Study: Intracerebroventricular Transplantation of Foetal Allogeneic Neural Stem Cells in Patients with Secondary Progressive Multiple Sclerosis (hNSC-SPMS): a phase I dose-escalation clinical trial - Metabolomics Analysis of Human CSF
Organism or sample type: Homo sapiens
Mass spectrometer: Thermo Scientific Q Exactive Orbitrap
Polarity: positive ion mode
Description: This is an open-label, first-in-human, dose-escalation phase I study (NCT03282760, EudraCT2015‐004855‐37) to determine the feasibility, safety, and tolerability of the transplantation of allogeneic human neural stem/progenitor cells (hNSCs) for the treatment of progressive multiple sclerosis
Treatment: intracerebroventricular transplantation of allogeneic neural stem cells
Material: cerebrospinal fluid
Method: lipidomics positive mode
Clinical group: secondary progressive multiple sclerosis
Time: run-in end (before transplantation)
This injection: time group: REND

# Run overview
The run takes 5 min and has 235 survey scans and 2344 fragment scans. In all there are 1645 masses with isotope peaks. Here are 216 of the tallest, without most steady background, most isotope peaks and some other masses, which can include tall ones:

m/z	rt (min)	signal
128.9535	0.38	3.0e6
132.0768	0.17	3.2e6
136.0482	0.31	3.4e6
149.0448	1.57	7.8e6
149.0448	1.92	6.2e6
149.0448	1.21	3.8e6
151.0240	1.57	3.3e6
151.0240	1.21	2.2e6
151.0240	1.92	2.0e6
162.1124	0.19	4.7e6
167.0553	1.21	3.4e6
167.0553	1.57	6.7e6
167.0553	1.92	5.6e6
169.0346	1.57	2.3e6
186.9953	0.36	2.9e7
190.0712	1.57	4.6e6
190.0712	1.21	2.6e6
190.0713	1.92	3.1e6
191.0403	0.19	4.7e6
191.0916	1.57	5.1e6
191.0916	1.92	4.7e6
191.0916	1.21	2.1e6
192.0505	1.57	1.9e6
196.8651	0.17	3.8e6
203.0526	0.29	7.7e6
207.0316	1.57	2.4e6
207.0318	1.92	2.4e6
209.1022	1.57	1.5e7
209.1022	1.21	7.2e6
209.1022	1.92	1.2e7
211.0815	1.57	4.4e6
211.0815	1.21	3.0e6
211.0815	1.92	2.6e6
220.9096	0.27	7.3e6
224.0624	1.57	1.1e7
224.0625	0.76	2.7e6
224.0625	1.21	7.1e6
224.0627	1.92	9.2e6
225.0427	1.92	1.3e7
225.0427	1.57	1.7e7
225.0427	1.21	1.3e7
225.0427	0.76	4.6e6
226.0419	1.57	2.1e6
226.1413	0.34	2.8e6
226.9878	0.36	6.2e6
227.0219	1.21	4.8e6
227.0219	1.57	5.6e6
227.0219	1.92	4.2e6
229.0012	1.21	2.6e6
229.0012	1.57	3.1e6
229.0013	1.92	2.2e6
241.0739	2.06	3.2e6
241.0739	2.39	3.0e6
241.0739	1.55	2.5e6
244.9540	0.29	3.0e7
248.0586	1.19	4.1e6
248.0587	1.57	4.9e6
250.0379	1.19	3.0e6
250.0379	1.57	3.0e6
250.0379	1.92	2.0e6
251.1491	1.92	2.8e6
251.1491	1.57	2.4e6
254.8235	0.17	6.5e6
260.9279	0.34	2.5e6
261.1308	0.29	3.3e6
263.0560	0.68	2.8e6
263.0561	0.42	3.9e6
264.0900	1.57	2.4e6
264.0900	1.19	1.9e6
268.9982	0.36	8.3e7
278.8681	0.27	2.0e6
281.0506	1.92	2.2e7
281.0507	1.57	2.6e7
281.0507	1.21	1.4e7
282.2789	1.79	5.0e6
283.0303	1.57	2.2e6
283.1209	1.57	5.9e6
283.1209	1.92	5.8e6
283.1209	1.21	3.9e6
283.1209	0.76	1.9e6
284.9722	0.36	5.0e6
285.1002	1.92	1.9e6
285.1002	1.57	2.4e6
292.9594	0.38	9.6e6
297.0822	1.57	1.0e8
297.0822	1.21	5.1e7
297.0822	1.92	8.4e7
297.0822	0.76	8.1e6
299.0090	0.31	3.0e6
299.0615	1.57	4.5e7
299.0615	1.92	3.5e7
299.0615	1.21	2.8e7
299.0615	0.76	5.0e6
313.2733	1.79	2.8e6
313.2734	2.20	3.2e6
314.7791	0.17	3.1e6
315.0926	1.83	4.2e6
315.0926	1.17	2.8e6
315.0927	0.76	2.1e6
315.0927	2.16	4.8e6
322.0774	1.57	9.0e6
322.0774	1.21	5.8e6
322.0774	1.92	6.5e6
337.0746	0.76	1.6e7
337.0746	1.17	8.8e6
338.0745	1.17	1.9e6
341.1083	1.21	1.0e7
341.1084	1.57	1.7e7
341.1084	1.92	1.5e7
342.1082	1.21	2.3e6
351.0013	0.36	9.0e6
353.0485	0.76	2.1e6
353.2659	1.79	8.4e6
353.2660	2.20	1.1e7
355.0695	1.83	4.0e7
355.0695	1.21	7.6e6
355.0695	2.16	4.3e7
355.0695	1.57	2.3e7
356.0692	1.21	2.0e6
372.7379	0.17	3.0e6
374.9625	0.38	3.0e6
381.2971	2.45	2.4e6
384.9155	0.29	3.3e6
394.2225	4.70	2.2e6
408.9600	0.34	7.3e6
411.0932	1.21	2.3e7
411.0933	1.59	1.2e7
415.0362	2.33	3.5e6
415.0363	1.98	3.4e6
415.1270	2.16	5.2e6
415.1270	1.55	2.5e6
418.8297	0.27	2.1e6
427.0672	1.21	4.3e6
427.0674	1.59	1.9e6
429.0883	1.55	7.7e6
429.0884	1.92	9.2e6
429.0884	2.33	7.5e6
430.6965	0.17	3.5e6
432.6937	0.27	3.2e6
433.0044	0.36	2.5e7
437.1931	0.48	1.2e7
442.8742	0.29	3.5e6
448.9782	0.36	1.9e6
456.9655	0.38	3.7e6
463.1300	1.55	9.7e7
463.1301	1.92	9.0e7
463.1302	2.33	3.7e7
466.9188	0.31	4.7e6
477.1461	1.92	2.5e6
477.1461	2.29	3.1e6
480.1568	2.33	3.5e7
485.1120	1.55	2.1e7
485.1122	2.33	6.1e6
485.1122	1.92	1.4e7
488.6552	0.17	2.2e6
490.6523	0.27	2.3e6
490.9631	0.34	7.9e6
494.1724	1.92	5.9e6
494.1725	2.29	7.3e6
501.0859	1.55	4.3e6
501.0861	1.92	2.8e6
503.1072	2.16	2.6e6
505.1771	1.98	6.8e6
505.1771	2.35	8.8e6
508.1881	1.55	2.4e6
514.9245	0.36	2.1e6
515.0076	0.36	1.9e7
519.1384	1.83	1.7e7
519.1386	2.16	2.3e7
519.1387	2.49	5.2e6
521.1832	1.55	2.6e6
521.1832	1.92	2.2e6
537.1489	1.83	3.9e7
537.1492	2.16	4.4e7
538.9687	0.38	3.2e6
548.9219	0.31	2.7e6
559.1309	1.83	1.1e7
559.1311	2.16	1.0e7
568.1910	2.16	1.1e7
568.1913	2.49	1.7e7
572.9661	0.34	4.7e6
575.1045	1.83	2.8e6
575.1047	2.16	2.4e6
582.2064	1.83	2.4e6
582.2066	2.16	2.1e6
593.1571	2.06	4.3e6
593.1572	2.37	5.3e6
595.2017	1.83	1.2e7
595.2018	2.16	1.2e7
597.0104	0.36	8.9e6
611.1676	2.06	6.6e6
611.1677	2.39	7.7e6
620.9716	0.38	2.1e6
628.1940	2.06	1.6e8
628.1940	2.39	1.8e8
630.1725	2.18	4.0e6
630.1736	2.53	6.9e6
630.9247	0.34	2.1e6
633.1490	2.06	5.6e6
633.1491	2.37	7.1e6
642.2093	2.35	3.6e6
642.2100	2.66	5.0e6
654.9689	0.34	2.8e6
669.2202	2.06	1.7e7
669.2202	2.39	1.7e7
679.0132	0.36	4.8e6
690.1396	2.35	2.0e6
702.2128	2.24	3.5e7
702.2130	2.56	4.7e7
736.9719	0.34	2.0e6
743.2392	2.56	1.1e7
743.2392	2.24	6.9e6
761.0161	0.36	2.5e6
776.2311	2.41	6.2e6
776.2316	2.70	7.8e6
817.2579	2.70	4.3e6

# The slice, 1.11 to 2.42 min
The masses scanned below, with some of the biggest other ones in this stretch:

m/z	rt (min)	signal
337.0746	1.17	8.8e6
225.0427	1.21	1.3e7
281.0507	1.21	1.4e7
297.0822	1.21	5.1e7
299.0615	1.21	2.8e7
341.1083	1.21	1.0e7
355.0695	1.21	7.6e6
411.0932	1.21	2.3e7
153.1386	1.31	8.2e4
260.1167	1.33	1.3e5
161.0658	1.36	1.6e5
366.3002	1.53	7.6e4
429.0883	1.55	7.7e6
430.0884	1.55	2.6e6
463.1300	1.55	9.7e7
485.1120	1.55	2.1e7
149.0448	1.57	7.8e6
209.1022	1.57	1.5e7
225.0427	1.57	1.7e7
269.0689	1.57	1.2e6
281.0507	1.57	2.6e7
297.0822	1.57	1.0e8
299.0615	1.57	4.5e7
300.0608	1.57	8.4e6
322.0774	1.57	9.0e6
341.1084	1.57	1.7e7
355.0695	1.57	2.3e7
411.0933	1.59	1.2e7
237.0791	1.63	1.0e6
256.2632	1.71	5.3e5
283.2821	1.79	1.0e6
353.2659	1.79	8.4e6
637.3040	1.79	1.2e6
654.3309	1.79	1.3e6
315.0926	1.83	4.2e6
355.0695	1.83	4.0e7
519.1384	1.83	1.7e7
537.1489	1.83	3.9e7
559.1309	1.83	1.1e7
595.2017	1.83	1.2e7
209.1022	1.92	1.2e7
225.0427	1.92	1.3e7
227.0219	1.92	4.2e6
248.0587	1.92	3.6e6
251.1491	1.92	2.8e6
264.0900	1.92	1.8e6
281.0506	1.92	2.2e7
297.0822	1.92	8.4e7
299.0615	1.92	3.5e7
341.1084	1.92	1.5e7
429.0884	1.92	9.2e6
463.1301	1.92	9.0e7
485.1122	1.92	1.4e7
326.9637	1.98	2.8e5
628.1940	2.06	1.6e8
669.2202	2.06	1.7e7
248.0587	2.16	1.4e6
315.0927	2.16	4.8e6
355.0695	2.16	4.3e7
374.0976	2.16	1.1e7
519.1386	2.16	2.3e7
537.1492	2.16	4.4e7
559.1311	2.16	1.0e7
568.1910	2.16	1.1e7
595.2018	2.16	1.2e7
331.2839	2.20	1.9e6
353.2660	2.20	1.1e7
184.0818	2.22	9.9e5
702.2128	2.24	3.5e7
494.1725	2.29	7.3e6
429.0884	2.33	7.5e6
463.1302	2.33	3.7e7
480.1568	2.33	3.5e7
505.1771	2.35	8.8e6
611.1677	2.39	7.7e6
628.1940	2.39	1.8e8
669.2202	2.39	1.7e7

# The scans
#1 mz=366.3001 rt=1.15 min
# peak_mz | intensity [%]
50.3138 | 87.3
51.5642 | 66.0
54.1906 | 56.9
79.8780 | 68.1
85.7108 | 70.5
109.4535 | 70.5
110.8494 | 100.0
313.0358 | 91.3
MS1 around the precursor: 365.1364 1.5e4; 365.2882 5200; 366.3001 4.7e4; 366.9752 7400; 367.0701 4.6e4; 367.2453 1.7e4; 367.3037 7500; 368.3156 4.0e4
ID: Best ion formula, uncertain: C22H40NO3+. Some main peaks are unassigned, so the spectrum may be mixed.

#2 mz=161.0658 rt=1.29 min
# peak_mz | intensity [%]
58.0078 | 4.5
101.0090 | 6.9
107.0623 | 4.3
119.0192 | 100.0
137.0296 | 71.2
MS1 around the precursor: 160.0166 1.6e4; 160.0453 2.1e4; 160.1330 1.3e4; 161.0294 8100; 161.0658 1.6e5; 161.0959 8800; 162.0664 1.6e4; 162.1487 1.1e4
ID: Likely magnesium adduct ion: MgC5H13O4+. Estimated probability 0.81.

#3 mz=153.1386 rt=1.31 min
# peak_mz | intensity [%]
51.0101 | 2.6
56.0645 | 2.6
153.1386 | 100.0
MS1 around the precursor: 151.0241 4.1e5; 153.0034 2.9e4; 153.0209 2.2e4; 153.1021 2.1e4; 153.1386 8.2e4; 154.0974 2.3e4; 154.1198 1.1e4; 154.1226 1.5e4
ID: Ion formula C9H17N2+; adduct and structure open. This scan alone may not settle the call.

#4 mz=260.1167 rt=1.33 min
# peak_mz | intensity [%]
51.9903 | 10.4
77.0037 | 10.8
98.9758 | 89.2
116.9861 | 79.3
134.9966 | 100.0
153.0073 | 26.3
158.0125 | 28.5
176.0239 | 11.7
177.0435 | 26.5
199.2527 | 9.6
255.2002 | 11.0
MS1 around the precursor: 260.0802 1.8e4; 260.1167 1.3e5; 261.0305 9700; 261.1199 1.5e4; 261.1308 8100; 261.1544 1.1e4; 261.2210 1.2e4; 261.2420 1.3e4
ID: Likely calcium adduct ion: CaC10H22NO4+. Estimated probability 0.93.

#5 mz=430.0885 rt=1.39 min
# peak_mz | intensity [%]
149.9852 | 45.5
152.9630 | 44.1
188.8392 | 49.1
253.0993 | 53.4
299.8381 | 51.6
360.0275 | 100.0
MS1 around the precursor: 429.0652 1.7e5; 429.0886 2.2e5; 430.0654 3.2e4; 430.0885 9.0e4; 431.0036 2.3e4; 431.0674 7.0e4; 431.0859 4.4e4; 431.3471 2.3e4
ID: Likely inorganic or metal-containing ion. Estimated probability 0.65.

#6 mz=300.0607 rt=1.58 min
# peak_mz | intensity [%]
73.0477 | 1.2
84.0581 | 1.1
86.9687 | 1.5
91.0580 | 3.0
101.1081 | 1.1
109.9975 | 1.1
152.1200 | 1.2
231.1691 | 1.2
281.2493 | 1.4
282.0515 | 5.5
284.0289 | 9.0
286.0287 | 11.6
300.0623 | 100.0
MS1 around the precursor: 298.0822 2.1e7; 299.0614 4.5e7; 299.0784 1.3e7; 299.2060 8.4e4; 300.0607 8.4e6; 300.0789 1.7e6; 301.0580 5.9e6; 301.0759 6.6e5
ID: Mass differences fit H2O to 282.0515.

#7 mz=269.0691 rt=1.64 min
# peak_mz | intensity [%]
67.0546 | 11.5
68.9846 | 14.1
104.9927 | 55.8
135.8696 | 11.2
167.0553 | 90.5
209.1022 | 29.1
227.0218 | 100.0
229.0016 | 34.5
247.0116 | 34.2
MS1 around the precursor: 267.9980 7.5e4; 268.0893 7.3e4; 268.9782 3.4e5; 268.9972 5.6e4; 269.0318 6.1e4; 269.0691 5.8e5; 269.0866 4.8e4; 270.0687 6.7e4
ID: Mass differences fit C3H6 to 227.0218. The spectrum may be mixed.

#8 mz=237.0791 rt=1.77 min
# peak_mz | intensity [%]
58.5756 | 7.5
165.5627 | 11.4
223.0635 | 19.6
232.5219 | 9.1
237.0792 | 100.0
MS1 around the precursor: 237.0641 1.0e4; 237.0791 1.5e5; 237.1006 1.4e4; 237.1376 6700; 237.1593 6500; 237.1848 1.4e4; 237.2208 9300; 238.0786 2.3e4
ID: Likely siloxane background ion. This scan alone may not settle the call. Estimated probability 0.93.

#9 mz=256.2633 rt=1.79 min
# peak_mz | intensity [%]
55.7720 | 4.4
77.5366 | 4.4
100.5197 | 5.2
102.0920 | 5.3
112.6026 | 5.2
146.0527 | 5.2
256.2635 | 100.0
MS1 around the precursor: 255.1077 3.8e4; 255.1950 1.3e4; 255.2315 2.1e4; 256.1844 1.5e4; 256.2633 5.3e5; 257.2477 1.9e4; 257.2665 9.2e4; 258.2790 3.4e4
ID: Ion formula C16H34NO+; adduct and structure open. This scan alone may not settle the call.

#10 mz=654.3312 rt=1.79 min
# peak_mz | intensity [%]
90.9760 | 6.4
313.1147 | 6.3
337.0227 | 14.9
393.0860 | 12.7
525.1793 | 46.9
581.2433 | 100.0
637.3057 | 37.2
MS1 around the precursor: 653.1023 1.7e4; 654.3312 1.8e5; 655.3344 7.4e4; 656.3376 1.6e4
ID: [M+NH4]+ of C33H50O8P2; best candidate, uncertain: CC(C)(C)c1ccc(OP2(=O)OCC3(CO2)COP(=O)(Oc2ccc(C(C)(C)C)cc2C(C)(C)C)OC3)c(C(C)(C)C)c1. Estimated probability 0.65.
Peak assignments: 637.3057 C33H51O8P2+ loss of NH3 | 581.2433 C29H43O8P2+ loss of C4H11N | 525.1793 C25H35O8P2+ | 393.0860 C15H23O8P2+
Structure candidates for C33H50O8P2 [M+NH4]+, most likely first: CC(C)(C)c1ccc(OP2(=O)OCC3(CO2)COP(=O)(Oc2ccc(C(C)(C)C)cc2C(C)(C)C)OC3)c(C(C)(C)C)c1 (65%) | none of these (35%)

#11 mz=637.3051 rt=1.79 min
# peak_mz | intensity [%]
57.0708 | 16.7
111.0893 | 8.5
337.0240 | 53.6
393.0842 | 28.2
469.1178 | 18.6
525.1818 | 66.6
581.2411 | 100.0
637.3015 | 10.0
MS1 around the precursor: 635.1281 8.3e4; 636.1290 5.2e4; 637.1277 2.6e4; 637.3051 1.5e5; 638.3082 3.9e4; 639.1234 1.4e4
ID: Elutes with scan 10, and together they fit one molecule, C33H50O8P2, as [M+NH4]+ there and [M+H]+ here. That would make the ion C33H51O8P2+.
Peak assignments: 637.3015 C33H51O8P2+ (precursor) | 581.2411 C29H43O8P2+ loss of C4H8 | 525.1818 C25H35O8P2+ | 469.1178 C21H27O8P2+ | 337.0240 C11H15O8P2+ | 57.0708 C4H9+

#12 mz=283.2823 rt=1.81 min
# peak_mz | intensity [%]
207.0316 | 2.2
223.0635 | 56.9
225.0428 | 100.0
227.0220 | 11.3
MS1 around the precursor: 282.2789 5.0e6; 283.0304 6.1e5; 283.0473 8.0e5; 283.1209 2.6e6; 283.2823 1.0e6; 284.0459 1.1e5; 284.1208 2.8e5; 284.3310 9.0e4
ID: Likely siloxane background ion. Estimated probability 0.95. The spectrum may be mixed.

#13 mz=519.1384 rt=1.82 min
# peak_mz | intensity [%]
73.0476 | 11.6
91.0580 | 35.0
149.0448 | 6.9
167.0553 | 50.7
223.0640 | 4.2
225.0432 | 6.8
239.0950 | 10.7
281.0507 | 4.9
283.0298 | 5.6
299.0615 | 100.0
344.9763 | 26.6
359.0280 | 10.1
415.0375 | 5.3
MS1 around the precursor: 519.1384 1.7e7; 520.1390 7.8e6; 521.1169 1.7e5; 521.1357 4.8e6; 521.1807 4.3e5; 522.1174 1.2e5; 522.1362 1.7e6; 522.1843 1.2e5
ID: Likely siloxane background ion. Estimated probability 0.95.

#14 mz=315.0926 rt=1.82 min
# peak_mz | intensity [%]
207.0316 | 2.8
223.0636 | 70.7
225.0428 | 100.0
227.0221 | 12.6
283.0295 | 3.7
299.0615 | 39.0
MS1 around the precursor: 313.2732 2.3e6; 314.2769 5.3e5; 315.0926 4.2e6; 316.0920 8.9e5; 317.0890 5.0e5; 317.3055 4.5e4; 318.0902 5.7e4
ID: Likely siloxane background ion. Estimated probability 0.95.

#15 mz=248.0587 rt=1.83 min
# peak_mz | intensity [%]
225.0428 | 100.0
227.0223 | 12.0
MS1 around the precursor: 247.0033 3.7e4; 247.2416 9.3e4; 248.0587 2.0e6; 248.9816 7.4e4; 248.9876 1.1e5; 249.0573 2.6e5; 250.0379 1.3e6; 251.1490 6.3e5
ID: Likely siloxane background ion. Estimated probability 0.95.

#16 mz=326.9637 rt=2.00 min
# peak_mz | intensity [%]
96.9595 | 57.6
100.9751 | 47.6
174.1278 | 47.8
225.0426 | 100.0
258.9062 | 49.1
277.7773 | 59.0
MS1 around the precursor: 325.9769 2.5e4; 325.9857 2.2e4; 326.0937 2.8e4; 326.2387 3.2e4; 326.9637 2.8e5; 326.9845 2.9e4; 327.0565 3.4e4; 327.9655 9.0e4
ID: Likely inorganic or metal-containing ion. Estimated probability 0.65.

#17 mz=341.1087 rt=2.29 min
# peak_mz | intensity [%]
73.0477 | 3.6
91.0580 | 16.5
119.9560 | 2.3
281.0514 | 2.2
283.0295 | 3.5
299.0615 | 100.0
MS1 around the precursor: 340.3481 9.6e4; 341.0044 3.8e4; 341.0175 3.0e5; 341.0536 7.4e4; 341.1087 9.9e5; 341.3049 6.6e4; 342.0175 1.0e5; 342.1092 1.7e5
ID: Likely siloxane background ion. Estimated probability 0.95.

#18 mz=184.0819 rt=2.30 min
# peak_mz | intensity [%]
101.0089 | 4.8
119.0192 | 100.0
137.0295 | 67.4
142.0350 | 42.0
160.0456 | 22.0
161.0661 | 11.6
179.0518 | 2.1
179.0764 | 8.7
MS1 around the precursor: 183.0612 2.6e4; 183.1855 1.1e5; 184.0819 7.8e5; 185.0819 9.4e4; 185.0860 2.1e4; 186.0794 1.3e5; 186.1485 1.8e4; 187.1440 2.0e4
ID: Likely magnesium adduct ion: MgC7H14NO3+. Estimated probability 0.67.

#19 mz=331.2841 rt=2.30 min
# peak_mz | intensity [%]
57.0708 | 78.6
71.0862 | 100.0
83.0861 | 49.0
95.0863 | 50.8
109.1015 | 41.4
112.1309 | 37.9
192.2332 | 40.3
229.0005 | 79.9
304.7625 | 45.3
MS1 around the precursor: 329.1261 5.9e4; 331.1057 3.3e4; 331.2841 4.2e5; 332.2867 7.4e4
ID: A weak lead: MG 16:0, C19H38O4, [M+H]+. Estimated probability 0.57.
Peak assignments: 109.1015 C8H13+ | 95.0863 C7H11+ | 83.0861 C6H11+ | 71.0862 C5H11+ | 57.0708 C4H9+

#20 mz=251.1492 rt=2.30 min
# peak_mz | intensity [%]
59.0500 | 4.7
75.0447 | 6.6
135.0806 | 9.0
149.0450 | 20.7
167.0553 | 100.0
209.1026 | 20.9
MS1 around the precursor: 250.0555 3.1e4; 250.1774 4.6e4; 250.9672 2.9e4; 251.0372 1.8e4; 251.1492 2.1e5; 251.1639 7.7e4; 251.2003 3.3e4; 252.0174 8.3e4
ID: Mass differences fit C3H6 to 209.1026.

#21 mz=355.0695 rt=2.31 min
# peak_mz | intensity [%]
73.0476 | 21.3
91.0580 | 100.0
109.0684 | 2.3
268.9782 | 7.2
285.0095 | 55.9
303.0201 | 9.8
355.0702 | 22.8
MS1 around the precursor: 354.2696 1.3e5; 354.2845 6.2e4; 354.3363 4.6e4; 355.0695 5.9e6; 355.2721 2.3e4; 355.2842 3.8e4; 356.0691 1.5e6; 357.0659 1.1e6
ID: Likely siloxane background ion. Estimated probability 0.95.

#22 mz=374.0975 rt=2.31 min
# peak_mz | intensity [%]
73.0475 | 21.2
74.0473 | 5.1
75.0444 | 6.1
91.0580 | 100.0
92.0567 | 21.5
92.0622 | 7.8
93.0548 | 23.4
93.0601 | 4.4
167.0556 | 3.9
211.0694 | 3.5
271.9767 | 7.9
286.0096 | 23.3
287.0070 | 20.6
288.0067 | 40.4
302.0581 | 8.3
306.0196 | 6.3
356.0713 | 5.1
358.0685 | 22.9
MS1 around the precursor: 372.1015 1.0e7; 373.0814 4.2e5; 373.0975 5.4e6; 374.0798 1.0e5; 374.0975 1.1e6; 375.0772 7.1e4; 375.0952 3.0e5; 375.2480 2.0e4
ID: Candidate ion formulas, none certain: C15H18F2N3O4S+, score 0.55. Top candidate: [M+H]+ of C15H17F2N3O4S. If C15H18F2N3O4S+: fragment formulas: 358.0685 C14H14F2N3O4S+, 302.0581 C15H10F2N3S+, 286.0096 C10H6F2N3O3S+, 93.0548 C3H9O3+, 91.0580 C4H11S+, 75.0444 C3H7O2+.

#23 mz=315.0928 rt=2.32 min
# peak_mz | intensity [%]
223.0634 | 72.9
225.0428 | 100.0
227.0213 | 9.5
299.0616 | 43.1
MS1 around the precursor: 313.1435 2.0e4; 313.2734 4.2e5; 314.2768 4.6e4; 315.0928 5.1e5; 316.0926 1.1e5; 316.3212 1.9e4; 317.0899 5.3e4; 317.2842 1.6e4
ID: Likely siloxane background ion. Estimated probability 0.95.

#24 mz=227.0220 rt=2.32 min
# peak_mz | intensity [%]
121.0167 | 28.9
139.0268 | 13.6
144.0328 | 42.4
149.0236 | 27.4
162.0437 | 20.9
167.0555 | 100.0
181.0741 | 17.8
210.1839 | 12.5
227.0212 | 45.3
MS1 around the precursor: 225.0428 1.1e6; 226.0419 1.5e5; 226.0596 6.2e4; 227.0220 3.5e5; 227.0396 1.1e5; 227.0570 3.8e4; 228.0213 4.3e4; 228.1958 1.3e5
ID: Likely siloxane background ion. Estimated probability 0.95.

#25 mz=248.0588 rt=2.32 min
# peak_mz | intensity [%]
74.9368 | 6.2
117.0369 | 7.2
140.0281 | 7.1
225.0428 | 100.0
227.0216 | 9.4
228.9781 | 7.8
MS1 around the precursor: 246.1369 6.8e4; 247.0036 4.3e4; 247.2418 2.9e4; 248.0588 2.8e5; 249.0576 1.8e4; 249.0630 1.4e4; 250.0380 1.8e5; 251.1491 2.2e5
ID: Likely siloxane background ion. This scan alone may not settle the call. Estimated probability 0.93.

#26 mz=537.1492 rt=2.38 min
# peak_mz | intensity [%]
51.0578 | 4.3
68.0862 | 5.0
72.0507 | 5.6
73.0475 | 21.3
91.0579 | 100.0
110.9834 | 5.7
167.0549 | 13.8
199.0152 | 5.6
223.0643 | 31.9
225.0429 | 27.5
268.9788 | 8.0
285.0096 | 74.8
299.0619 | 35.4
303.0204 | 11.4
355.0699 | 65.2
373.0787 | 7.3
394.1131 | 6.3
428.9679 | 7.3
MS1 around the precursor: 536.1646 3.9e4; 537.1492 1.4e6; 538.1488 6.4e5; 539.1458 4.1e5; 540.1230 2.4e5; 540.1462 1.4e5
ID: Likely siloxane background ion. Estimated probability 0.95.

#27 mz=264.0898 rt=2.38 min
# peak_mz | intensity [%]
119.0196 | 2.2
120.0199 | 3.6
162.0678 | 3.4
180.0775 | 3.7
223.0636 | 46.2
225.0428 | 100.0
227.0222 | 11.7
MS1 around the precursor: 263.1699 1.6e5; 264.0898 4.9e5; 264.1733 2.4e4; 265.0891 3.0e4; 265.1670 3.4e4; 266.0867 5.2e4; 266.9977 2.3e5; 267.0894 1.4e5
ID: Likely siloxane background ion. Estimated probability 0.95.

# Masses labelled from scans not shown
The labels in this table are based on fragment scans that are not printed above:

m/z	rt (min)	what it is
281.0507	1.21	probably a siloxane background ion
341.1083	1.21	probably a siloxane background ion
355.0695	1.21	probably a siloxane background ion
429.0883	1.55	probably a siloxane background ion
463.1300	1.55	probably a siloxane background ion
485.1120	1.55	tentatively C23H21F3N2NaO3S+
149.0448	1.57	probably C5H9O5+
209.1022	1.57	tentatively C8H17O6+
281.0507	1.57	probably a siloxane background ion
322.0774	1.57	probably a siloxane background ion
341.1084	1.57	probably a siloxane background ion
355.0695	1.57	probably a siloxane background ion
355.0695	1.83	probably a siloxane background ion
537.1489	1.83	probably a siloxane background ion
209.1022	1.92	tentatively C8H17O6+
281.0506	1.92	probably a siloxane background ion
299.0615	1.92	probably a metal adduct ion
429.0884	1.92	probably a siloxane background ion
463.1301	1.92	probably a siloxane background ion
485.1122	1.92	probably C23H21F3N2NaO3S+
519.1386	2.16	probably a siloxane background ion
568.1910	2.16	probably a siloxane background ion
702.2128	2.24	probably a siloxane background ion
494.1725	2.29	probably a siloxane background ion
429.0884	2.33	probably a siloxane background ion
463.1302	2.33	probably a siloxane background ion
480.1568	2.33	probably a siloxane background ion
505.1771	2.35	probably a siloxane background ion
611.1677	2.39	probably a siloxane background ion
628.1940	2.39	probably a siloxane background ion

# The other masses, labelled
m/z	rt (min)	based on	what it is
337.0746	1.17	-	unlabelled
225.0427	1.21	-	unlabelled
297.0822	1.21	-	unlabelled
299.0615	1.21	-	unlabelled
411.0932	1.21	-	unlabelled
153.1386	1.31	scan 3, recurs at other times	probably C9H17N2+ (perhaps background, or a peak's tail)
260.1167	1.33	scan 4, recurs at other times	probably a calcium adduct ion (perhaps background, or a peak's tail)
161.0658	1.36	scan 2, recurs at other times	probably a magnesium adduct ion (perhaps background, or a peak's tail)
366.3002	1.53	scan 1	tentatively C22H40NO3+ (the spectrum may be mixed)
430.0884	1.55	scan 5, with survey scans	probably an isotope peak of 429.0883
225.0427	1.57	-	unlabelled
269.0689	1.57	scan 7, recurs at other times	unlabelled (perhaps background, or a peak's tail)
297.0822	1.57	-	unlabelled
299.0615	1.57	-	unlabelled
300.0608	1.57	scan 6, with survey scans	probably an isotope peak of 299.0615
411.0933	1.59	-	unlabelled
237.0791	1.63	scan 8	probably a siloxane background ion
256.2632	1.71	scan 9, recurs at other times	probably C16H34NO+ (perhaps background, or a peak's tail)
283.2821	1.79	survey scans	probably an isotope peak of 282.2789
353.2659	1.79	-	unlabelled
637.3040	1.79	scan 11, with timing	probably [M+H]+ of the molecule that gives 654.3309 (C33H50O8P2), usually a lab contaminant
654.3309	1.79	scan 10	tentatively CC(C)(C)c1ccc(OP2(=O)OCC3(CO2)COP(=O)(Oc2ccc(C(C)(C)C)cc2C(C)(C)C)OC3)c(C(C)(C)C)c1, C33H50O8P2 [M+NH4]+, usually a lab contaminant
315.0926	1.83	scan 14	probably a siloxane background ion
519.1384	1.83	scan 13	probably a siloxane background ion
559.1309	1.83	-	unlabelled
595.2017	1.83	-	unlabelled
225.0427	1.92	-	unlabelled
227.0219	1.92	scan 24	probably a siloxane background ion
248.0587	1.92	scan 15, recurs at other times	probably a siloxane background ion (perhaps background, or a peak's tail)
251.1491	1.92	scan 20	unlabelled
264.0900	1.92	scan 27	probably a siloxane background ion
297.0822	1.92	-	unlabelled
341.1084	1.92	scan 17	probably a siloxane background ion
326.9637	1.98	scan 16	probably an inorganic or metal-containing ion
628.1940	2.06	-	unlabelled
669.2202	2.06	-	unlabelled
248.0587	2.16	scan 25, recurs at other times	probably a siloxane background ion (perhaps background, or a peak's tail)
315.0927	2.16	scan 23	probably a siloxane background ion
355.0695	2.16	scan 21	probably a siloxane background ion
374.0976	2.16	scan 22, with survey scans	probably an isotope peak of 371.1009
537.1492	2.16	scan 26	probably a siloxane background ion
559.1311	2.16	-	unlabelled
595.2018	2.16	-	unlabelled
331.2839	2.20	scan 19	tentatively MG 16:0, C19H38O4 [M+H]+
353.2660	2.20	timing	probably [M+Na]+ of the molecule that gives 331.2839 (tentatively MG 16:0)
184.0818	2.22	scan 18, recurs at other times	probably a magnesium adduct ion (perhaps background, or a peak's tail)
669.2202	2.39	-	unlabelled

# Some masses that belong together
- At 1.79 min, 2 masses probably come from one molecule, tentatively CC(C)(C)c1ccc(OP2(=O)OCC3(CO2)COP(=O)(Oc2ccc(C(C)(C)C)cc2C(C)(C)C)OC3)c(C(C)(C)C)c1 (C33H50O8P2), usually a lab contaminant: 654.3309 [M+NH4]+ and 637.3040 [M+H]+.
- At 2.20 min, 2 masses probably come from one molecule, tentatively MG 16:0 (C19H38O4): 331.2839 [M+H]+ and 353.2660 [M+Na]+.